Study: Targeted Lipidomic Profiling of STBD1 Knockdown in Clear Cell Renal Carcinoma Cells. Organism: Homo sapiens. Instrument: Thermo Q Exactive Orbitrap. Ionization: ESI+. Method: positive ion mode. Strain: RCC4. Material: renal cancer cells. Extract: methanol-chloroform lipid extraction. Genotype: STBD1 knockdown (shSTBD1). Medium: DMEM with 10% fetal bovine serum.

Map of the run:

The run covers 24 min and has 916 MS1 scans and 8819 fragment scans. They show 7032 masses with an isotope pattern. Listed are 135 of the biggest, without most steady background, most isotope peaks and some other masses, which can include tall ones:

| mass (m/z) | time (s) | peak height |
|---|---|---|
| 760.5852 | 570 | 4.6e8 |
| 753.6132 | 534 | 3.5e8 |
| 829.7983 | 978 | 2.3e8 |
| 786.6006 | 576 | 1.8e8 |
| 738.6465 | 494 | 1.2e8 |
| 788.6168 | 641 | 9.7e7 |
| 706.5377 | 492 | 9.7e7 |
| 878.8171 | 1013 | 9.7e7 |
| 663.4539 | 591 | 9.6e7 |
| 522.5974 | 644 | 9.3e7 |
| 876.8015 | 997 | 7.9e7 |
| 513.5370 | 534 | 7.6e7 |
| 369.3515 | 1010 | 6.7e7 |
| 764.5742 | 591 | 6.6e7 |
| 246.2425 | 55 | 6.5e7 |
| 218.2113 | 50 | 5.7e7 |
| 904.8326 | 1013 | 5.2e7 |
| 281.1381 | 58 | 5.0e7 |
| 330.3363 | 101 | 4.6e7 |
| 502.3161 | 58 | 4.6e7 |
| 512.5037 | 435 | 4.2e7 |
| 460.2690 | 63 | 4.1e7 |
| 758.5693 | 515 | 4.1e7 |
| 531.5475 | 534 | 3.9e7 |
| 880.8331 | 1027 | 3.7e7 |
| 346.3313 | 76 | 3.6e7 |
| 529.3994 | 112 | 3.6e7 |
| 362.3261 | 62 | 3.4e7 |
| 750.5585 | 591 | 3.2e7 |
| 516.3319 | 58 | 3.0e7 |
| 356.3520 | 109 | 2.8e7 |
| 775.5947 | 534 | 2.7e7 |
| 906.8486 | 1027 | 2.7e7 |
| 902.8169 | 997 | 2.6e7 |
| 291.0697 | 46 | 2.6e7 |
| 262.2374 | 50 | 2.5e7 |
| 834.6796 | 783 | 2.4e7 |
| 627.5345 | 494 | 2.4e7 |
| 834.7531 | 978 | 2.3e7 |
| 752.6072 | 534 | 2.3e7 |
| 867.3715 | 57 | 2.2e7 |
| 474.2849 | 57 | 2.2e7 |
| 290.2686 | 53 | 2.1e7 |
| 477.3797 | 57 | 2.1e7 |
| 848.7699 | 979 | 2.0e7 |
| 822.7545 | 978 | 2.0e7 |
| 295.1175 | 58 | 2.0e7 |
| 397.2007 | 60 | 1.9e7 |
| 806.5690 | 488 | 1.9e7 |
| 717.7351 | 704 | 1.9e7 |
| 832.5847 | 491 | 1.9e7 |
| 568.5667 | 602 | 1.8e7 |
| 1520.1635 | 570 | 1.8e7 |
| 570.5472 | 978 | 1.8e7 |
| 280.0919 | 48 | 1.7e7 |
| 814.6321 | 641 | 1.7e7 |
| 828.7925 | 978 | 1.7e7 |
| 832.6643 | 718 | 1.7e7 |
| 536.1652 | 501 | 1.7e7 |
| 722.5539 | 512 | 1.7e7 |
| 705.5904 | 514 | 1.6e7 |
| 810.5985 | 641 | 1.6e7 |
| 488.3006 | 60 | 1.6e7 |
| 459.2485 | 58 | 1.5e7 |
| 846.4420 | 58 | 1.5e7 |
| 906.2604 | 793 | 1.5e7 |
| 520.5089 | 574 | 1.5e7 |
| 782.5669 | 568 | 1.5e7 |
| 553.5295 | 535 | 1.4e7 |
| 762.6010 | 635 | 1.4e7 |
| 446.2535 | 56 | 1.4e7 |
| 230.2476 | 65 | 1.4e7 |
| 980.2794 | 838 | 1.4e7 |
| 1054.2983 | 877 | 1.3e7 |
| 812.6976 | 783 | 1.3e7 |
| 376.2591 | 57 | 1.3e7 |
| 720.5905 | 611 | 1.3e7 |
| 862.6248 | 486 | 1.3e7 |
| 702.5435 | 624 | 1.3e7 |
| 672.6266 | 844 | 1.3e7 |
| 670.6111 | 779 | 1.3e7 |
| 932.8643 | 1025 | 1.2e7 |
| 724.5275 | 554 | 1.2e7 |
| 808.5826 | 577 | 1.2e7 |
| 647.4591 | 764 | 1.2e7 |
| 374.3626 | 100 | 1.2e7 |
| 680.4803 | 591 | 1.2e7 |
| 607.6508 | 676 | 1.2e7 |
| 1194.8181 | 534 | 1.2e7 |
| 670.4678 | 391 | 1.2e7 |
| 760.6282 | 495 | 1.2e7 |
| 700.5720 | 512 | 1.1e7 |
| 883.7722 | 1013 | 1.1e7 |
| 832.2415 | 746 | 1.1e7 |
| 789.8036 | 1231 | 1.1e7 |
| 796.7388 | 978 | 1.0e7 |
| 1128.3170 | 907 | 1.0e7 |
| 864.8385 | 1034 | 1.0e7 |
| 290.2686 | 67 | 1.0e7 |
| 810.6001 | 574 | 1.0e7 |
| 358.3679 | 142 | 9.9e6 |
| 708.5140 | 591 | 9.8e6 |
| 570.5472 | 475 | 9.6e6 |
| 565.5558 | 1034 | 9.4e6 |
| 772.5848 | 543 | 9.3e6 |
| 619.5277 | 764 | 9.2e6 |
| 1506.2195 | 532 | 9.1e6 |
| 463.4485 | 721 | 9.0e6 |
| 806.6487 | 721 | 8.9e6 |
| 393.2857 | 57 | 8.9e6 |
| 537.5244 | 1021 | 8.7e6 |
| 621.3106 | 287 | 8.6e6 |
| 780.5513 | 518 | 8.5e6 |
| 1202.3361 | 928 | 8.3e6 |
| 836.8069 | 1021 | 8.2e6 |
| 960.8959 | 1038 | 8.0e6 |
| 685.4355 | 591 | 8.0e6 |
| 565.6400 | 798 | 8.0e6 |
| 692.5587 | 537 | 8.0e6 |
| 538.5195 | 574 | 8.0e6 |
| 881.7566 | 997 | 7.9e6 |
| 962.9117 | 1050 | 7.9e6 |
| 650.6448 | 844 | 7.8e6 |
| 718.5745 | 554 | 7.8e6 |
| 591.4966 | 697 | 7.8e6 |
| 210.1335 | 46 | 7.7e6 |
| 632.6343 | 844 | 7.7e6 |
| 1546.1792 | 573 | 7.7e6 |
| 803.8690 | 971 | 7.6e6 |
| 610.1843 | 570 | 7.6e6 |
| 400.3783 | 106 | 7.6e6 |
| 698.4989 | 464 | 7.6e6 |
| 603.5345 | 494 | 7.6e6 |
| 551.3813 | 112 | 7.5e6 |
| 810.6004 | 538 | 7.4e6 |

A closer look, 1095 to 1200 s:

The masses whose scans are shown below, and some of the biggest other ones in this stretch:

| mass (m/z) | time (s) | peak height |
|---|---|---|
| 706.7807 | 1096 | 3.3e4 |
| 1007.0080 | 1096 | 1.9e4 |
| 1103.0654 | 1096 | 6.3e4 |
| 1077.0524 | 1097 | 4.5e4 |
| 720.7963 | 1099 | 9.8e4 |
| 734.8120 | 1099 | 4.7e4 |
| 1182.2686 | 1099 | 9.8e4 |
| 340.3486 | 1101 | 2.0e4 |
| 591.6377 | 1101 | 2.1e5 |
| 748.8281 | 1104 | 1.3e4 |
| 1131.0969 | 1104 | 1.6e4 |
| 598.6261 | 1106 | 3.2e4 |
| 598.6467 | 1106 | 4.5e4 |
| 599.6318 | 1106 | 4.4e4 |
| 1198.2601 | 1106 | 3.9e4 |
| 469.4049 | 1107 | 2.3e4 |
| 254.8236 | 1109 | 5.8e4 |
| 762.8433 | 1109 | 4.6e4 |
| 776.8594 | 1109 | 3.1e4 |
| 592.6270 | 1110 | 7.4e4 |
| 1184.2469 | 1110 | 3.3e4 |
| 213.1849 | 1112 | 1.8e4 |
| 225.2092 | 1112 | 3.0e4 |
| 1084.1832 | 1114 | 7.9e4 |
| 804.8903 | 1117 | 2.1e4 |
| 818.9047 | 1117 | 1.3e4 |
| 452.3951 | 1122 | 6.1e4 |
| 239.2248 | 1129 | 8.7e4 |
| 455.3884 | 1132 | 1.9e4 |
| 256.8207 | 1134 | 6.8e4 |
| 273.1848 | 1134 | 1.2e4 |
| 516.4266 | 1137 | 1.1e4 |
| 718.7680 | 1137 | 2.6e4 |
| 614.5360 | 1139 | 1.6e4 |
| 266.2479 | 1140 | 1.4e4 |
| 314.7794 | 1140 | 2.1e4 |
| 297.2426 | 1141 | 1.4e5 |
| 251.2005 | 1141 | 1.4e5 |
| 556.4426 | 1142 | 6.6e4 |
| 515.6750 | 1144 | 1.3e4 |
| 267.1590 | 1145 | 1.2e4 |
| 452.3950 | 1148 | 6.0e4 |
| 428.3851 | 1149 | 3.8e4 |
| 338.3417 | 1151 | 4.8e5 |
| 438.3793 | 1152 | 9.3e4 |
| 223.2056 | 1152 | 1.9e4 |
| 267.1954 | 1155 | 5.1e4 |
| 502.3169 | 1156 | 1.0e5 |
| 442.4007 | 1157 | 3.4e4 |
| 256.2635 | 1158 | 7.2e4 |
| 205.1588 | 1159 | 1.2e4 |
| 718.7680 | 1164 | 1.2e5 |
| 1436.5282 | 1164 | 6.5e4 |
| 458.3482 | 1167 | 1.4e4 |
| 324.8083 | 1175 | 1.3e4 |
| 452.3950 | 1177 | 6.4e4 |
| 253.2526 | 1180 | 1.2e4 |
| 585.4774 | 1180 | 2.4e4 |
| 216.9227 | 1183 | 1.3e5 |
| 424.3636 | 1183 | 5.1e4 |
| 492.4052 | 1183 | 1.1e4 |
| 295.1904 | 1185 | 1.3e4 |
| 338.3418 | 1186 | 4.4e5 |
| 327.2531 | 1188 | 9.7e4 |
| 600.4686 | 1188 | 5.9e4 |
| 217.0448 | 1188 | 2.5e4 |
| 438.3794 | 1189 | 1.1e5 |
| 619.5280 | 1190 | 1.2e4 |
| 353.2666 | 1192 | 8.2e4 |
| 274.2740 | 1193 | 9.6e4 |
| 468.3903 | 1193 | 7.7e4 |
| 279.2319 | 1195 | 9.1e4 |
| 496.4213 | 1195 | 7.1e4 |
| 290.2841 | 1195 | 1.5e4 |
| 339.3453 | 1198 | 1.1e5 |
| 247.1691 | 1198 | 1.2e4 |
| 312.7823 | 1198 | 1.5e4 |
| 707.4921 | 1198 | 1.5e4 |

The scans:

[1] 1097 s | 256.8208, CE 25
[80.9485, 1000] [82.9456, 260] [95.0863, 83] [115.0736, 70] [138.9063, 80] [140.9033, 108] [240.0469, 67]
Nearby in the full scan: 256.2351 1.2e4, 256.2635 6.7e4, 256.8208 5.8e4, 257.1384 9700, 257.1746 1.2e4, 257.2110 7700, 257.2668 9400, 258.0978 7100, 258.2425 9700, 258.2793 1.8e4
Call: Likely inorganic or metal-containing ion.

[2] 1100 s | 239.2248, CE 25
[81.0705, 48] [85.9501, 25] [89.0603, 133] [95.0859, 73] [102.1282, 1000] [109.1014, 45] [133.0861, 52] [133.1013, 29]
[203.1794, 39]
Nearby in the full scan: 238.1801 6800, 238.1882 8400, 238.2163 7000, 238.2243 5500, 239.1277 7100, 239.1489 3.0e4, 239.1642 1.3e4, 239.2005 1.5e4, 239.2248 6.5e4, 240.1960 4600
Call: Fragments with one fitting formula: 102.1282 C6H16N+. The spectrum may be mixed.

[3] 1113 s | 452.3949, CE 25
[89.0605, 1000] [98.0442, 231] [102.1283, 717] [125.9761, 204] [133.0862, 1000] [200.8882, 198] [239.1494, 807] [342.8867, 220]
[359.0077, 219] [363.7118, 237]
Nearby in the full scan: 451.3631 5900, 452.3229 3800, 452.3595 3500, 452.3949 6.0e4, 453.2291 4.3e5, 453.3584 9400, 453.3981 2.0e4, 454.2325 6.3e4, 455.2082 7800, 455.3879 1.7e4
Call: Ion formula probably C24H54NO6+.
Annotated peaks:
  239.1494: C10H23O6+

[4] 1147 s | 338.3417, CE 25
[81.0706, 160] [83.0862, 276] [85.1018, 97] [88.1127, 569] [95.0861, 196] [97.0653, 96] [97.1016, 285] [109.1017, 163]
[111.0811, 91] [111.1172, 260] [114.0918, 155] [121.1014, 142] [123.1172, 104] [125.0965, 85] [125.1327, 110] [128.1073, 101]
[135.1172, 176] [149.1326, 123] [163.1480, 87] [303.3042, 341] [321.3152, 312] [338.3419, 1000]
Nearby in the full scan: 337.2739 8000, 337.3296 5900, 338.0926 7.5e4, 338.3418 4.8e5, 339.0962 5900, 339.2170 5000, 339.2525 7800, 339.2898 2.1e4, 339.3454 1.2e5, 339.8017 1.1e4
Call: The ion is C22H44NO+. Class: Fatty Acyls. Possibly formed in the source.
Annotated peaks:
  338.3419: precursor
  163.1480: C12H19+
  149.1326: C11H17+
  135.1172: C10H15+
  128.1073: C7H14NO+
  125.1327: C9H17+
  125.0965: C8H13O+
  123.1172: C9H15+
  121.1014: C9H13+
  114.0918: C6H12NO+
  111.1172: C8H15+
  111.0811: C7H11O+
  109.1017: C8H13+
  97.1016: C7H13+
  97.0653: C6H9O+
  95.0861: C7H11+
  88.1127: C5H14N+
  85.1018: C6H13+
  83.0862: C6H11+
  81.0706: C6H9+

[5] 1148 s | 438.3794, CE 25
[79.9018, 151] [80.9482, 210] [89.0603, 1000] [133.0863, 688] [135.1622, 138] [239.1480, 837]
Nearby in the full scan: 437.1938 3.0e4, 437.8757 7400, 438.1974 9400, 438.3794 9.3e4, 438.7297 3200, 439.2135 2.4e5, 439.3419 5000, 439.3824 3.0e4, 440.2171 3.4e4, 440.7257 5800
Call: Ion C23H52NO6+, likely [M+NH4]+ of C23H48O6; structure open. This scan alone may not settle the call.
Chance of each structure for C23H48O6 [M+NH4]+:
  2-[2-[2-[2-(2-tridecoxyethoxy)ethoxy]ethoxy]ethoxy]ethanol, CCCCCCCCCCCCCOCCOCCOCCOCCOCCO 34%
  none of these 66%

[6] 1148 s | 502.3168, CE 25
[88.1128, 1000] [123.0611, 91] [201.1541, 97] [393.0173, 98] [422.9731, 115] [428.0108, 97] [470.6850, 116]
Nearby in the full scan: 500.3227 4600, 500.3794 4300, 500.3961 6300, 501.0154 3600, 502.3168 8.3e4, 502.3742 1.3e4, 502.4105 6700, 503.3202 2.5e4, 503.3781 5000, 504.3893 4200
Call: Fragments with one fitting formula: 88.1128 C5H14N+. Candidate ion formulas, none certain: C29H44NO6+ 0.20.

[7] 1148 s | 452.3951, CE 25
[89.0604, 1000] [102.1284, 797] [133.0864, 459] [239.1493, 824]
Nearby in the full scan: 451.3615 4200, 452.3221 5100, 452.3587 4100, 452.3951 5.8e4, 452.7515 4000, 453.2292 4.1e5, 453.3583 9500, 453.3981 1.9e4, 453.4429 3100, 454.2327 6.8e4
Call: Ion formula probably C24H54NO6+.
Annotated peaks:
  239.1493: C10H23O6+

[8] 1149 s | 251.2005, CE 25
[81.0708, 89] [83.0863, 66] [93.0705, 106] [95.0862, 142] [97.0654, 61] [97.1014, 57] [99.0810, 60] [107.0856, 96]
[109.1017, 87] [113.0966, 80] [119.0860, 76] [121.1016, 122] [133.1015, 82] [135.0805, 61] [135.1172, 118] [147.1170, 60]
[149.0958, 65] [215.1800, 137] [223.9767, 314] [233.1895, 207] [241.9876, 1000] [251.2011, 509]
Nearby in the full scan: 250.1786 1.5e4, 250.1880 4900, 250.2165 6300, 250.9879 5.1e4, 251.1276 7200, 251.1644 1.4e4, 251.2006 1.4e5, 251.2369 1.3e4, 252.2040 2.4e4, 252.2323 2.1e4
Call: The ion is C16H27O2+.

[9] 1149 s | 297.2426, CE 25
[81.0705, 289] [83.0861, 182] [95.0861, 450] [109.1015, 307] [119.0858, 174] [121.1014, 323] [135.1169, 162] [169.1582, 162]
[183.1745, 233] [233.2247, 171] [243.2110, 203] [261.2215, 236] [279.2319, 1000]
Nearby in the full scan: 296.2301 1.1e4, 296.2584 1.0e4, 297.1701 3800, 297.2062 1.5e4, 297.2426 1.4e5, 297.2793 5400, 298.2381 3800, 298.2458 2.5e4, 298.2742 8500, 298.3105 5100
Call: The ion is C18H33O3+.
Annotated peaks:
  243.2110: C18H27+ loss of 3 H2O
  183.1745: C12H23O+
  135.1169: C10H15+
  121.1014: C9H13+
  119.0858: C9H11+
  109.1015: C8H13+
  95.0861: C7H11+
  83.0861: C6H11+
  81.0705: C6H9+

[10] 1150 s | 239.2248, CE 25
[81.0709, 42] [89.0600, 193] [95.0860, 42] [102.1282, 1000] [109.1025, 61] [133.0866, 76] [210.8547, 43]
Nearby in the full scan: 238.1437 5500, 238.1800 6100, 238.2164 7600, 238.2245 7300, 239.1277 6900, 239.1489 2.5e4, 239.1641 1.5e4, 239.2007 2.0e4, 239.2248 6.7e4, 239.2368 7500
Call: Fragments with one fitting formula: 102.1282 C6H16N+. The spectrum may be mixed.

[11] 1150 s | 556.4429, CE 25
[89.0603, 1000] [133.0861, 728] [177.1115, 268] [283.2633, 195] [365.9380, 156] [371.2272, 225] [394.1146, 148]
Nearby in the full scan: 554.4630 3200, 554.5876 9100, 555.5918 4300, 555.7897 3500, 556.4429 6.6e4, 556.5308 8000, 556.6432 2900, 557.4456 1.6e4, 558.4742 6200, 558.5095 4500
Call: [M+NH4]+ of C28H58O9; probably Octaethylene glycol monododecyl ether, CCCCCCCCCCCCOCCOCCOCCOCCOCCOCCOCCOCCO or a near isomer. Class: Organooxygen compounds.
Annotated peaks:
  133.0861: C6H13O3+
  89.0603: C4H9O2+

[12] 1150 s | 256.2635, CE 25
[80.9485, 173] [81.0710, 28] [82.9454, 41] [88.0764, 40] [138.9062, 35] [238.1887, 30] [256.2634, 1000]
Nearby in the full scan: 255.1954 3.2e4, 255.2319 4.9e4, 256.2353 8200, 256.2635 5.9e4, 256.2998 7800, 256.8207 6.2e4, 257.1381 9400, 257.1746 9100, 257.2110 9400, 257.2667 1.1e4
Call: Ion formula probably C16H34NO+. This scan alone may not settle the call.

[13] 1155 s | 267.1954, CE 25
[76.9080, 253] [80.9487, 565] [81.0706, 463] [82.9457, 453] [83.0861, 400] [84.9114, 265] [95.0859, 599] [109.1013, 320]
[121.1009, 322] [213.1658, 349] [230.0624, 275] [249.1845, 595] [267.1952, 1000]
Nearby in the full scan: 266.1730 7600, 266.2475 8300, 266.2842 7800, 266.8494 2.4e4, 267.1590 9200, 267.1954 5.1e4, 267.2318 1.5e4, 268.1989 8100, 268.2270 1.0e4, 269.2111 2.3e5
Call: Ion formula probably C16H27O3+. The spectrum may be mixed.
Annotated peaks:
  267.1952: precursor
  213.1658: C16H21+ loss of 3 H2O
  121.1009: C9H13+
  109.1013: C8H13+
  95.0859: C7H11+
  83.0861: C6H11+
  81.0706: C6H9+

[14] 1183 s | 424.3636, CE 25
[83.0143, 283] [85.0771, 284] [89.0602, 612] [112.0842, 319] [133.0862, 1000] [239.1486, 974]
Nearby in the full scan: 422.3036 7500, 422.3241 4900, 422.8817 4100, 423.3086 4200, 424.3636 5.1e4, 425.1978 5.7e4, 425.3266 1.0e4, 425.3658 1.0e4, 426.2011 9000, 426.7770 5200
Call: Ion formula probably C22H50NO6+. This scan alone may not settle the call.

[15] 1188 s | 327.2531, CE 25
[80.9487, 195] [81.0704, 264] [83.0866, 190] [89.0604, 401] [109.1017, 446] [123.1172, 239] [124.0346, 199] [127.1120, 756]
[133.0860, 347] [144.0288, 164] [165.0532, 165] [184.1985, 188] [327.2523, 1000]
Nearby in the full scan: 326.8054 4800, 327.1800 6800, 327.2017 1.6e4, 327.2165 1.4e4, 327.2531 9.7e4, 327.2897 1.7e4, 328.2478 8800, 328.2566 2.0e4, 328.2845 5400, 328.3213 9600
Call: Candidate ion formulas, none certain: C19H35O4+ 0.86. The first would be C19H34O4 as [M+H]+. Under C19H35O4+: assigned product ions: 127.1120 C8H15O+, 123.1172 C9H15+, 109.1017 C8H13+, 83.0866 C6H11+, 81.0704 C6H9+.

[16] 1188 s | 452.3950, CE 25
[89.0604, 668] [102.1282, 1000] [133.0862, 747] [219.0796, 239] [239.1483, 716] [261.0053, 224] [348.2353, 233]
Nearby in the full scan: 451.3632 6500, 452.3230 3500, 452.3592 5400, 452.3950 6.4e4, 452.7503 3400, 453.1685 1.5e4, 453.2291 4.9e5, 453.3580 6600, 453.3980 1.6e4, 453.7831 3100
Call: Ion formula probably C24H54NO6+.

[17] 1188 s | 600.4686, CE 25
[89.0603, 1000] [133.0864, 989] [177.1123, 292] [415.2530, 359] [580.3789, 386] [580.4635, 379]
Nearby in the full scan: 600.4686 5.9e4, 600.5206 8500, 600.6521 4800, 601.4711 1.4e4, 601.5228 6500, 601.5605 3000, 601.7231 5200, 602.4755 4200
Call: [M+NH4]+ of C30H62O10; probably Polidocanol, CCCCCCCCCCCCOCCOCCOCCOCCOCCOCCOCCOCCOCCO or a near isomer. Class: Organooxygen compounds.
Annotated peaks:
  177.1123: C8H17O4+
  133.0864: C6H13O3+
  89.0603: C4H9O2+

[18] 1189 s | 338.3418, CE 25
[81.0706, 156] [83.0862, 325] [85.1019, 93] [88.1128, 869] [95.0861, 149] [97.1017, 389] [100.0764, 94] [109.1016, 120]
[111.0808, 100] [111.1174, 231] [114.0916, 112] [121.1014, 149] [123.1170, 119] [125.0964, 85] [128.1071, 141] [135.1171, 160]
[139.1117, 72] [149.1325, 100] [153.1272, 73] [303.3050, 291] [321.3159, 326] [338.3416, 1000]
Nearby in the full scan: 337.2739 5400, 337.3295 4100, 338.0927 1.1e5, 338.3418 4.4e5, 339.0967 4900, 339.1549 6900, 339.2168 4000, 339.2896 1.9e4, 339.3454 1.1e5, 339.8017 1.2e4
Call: Ion C22H44NO+, likely [M+H]+ of C22H43NO; structure open. Class: Fatty Acyls.
Annotated peaks:
  338.3416: precursor
  321.3159: C22H41O+ loss of NH3
  153.1272: C10H17O+
  149.1325: C11H17+
  139.1117: C9H15O+
  135.1171: C10H15+
  128.1071: C7H14NO+
  125.0964: C8H13O+
  123.1170: C9H15+
  121.1014: C9H13+
  114.0916: C6H12NO+
  111.1174: C8H15+
  111.0808: C7H11O+
  109.1016: C8H13+
  100.0764: C5H10NO+
  97.1017: C7H13+
  95.0861: C7H11+
  88.1128: C5H14N+
  85.1019: C6H13+
  83.0862: C6H11+
  81.0706: C6H9+

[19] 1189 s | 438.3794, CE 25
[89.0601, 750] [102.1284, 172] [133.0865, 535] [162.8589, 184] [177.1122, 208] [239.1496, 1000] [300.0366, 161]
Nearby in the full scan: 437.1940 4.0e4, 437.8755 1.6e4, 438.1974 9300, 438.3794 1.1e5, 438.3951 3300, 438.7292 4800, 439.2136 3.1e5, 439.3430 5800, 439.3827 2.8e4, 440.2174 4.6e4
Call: Ion C23H52NO6+, likely [M+NH4]+ of C23H48O6; structure open. Class: Organooxygen compounds.
Annotated peaks:
  239.1496: C10H23O6+
Chance of each structure for C23H48O6 [M+NH4]+:
  2-[2-[2-[2-(2-tridecoxyethoxy)ethoxy]ethoxy]ethoxy]ethanol, CCCCCCCCCCCCCOCCOCCOCCOCCOCCO 13%
  CCCCCCCCCCCC(C)OCCOCCOCCOCCOCCO (in silico) 8%
  CCCCCCCC(CCCCC)OCCOCCOCCOCCOCCO 3%
  none of these 76%

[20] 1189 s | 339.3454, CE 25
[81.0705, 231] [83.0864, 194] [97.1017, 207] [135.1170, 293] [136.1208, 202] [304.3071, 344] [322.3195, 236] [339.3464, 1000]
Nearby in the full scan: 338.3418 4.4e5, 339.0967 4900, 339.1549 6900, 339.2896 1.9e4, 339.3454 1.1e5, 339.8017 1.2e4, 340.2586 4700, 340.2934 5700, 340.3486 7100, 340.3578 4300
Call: The ion is C22H44NO+. Class: Fatty Acyls. The selected precursor is its M+1 isotope peak.

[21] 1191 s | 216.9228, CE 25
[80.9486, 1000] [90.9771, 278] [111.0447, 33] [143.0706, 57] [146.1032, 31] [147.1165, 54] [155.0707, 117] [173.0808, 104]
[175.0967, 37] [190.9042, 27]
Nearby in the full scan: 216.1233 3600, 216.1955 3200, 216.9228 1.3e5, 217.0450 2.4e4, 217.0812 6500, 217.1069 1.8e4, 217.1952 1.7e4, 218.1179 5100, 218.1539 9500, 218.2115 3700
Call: Reads as salt cluster ion (C2H2O4ClNa4+).

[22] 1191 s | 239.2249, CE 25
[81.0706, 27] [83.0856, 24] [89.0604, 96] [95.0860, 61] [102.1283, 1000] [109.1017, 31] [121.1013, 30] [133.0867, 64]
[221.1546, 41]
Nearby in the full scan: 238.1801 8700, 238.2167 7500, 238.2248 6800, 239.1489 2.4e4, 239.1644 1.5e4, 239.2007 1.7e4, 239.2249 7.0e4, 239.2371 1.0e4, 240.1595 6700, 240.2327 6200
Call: Fragments with one fitting formula: 102.1283 C6H16N+. The spectrum may be mixed.

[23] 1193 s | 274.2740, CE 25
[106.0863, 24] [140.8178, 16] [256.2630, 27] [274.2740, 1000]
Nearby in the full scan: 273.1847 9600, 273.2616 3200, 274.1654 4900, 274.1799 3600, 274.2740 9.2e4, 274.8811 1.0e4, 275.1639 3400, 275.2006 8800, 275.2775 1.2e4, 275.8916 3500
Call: The ion is C16H36NO2+.

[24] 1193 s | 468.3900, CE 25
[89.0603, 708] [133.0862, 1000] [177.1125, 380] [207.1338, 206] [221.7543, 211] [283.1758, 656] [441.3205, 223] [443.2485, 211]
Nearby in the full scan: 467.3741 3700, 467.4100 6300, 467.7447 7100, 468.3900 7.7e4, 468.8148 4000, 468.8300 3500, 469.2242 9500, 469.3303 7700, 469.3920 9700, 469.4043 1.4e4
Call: Ion C24H54NO7+, likely [M+NH4]+ of C24H50O7; structure open. Class: Organooxygen compounds.
Annotated peaks:
  283.1758: C12H27O7+
Chance of each structure for C24H50O7 [M+NH4]+:
  Hexaethylene glycol monododecyl ether, CCCCCCCCCCCCOCCOCCOCCOCCOCCOCCO 14%
  CCCCCCCCCCC(C)OCCOCCOCCOCCOCCOCCO (in silico) 10%
  CC(C)CC(C)CC(CC(C)C)OCCOCCOCCOCCOCCOCCO 5%
  none of these 71%

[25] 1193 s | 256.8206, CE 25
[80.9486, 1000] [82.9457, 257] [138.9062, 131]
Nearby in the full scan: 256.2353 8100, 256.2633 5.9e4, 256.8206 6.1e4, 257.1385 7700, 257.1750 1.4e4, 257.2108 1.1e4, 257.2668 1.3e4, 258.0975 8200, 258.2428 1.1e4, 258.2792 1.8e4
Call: Likely inorganic or metal-containing ion.

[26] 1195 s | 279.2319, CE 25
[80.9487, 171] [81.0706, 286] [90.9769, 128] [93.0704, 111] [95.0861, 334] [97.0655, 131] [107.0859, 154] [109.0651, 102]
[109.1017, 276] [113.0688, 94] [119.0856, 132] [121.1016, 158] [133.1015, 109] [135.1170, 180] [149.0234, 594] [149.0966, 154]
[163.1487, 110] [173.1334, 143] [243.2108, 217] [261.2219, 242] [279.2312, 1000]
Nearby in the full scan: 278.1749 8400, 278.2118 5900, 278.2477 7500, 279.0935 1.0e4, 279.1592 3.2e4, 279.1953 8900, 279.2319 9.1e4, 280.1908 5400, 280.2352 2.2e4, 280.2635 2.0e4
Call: Neutral losses: H2O to 261.2219, 2 H2O to 243.2108. Fragments with one fitting formula: 163.1487 C12H19+, 149.0966 C10H13O+, 135.1170 C10H15+, 133.1015 C10H13+, 121.1016 C9H13+, 119.0856 C9H11+, 109.1017 C8H13+, 109.0651 C7H9O+, 107.0859 C8H11+, 97.0655 C6H9O+, 95.0861 C7H11+, 93.0704 C7H9+, 81.0706 C6H9+.

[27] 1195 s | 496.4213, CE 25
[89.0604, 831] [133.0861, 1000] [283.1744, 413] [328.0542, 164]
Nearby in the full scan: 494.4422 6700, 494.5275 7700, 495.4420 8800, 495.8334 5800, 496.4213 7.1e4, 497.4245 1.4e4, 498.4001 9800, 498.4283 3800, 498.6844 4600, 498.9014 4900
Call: Ion C26H58NO7+, likely [M+NH4]+ of C26H54O7; structure open. Class: Organooxygen compounds.

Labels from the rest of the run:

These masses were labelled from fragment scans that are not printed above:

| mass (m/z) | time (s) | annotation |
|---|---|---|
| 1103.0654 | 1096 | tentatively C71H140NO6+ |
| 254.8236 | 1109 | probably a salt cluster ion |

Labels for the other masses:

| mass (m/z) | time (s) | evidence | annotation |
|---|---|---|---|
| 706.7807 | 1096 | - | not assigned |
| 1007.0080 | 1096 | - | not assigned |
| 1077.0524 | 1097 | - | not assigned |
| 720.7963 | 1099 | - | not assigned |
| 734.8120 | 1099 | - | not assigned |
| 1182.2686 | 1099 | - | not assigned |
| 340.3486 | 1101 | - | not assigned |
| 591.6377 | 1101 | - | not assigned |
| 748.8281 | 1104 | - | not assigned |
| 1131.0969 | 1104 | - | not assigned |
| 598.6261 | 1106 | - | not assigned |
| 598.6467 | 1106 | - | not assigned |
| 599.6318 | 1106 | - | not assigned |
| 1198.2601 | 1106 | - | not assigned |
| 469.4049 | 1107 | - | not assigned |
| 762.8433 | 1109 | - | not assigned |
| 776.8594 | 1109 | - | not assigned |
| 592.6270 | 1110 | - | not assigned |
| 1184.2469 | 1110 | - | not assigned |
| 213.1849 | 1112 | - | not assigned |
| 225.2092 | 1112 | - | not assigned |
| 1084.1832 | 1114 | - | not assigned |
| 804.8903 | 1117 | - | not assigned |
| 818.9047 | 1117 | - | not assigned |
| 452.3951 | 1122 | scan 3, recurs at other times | tentatively C24H54NO6+ (perhaps background, or a peak's tail) |
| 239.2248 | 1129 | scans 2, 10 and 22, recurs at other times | not assigned (perhaps background, or a peak's tail) |
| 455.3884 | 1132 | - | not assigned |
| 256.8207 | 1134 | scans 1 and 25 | probably an inorganic or metal-containing ion |
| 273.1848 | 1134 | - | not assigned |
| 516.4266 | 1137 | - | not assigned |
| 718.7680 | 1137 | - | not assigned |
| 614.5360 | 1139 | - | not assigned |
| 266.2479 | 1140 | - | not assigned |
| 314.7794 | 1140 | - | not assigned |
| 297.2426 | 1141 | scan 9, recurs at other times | C18H33O3+ (perhaps background, or a peak's tail) |
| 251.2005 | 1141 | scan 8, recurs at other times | probably C16H27O2+ (perhaps background, or a peak's tail) |
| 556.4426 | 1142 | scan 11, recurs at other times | likely Octaethylene glycol monododecyl ether or an isomer, C28H58O9 [M+NH4]+, usually a lab contaminant (perhaps background, or a peak's tail) |
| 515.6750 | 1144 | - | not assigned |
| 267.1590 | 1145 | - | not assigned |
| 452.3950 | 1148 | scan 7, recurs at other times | tentatively C24H54NO6+ (perhaps background, or a peak's tail) |
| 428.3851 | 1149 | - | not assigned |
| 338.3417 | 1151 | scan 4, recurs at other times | C22H44NO+ (perhaps background, or a peak's tail) |
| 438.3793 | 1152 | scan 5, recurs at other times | probably C23H48O6 [M+NH4]+ (perhaps background, or a peak's tail) |
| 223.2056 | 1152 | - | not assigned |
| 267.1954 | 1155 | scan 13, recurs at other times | tentatively C16H27O3+ (the spectrum may be mixed) (perhaps background, or a peak's tail) |
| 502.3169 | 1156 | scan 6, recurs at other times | not assigned (perhaps background, or a peak's tail) |
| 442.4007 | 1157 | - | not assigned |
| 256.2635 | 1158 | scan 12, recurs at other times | tentatively C16H34NO+ (perhaps background, or a peak's tail) |
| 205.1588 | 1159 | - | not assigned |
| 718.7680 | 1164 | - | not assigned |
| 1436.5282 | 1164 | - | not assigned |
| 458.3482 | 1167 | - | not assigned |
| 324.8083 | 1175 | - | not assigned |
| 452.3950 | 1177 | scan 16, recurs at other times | tentatively C24H54NO6+ (perhaps background, or a peak's tail) |
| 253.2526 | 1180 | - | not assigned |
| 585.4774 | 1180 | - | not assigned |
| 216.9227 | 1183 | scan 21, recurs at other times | probably a salt cluster ion (perhaps background, or a peak's tail) |
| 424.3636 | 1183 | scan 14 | tentatively C22H50NO6+ |
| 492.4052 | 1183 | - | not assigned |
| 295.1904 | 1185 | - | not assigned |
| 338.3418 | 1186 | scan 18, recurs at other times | probably C22H43NO [M+H]+ (perhaps background, or a peak's tail) |
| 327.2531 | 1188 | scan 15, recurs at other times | not assigned (perhaps background, or a peak's tail) |
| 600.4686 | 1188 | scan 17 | likely Polidocanol or an isomer, C30H62O10 [M+NH4]+, usually a lab contaminant |
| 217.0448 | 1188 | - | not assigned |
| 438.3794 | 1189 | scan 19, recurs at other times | probably C23H48O6 [M+NH4]+ (perhaps background, or a peak's tail) |
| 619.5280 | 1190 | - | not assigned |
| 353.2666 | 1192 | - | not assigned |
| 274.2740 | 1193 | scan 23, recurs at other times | probably C16H36NO2+ (perhaps background, or a peak's tail) |
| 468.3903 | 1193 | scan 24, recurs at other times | probably C24H50O7 [M+NH4]+ (perhaps background, or a peak's tail) |
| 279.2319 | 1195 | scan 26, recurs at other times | not assigned (perhaps background, or a peak's tail) |
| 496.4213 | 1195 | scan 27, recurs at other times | probably C26H54O7 [M+NH4]+ (perhaps background, or a peak's tail) |
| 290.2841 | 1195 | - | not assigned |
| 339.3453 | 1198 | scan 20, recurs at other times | perhaps an isotope peak of C22H44NO+ (perhaps background, or a peak's tail) |
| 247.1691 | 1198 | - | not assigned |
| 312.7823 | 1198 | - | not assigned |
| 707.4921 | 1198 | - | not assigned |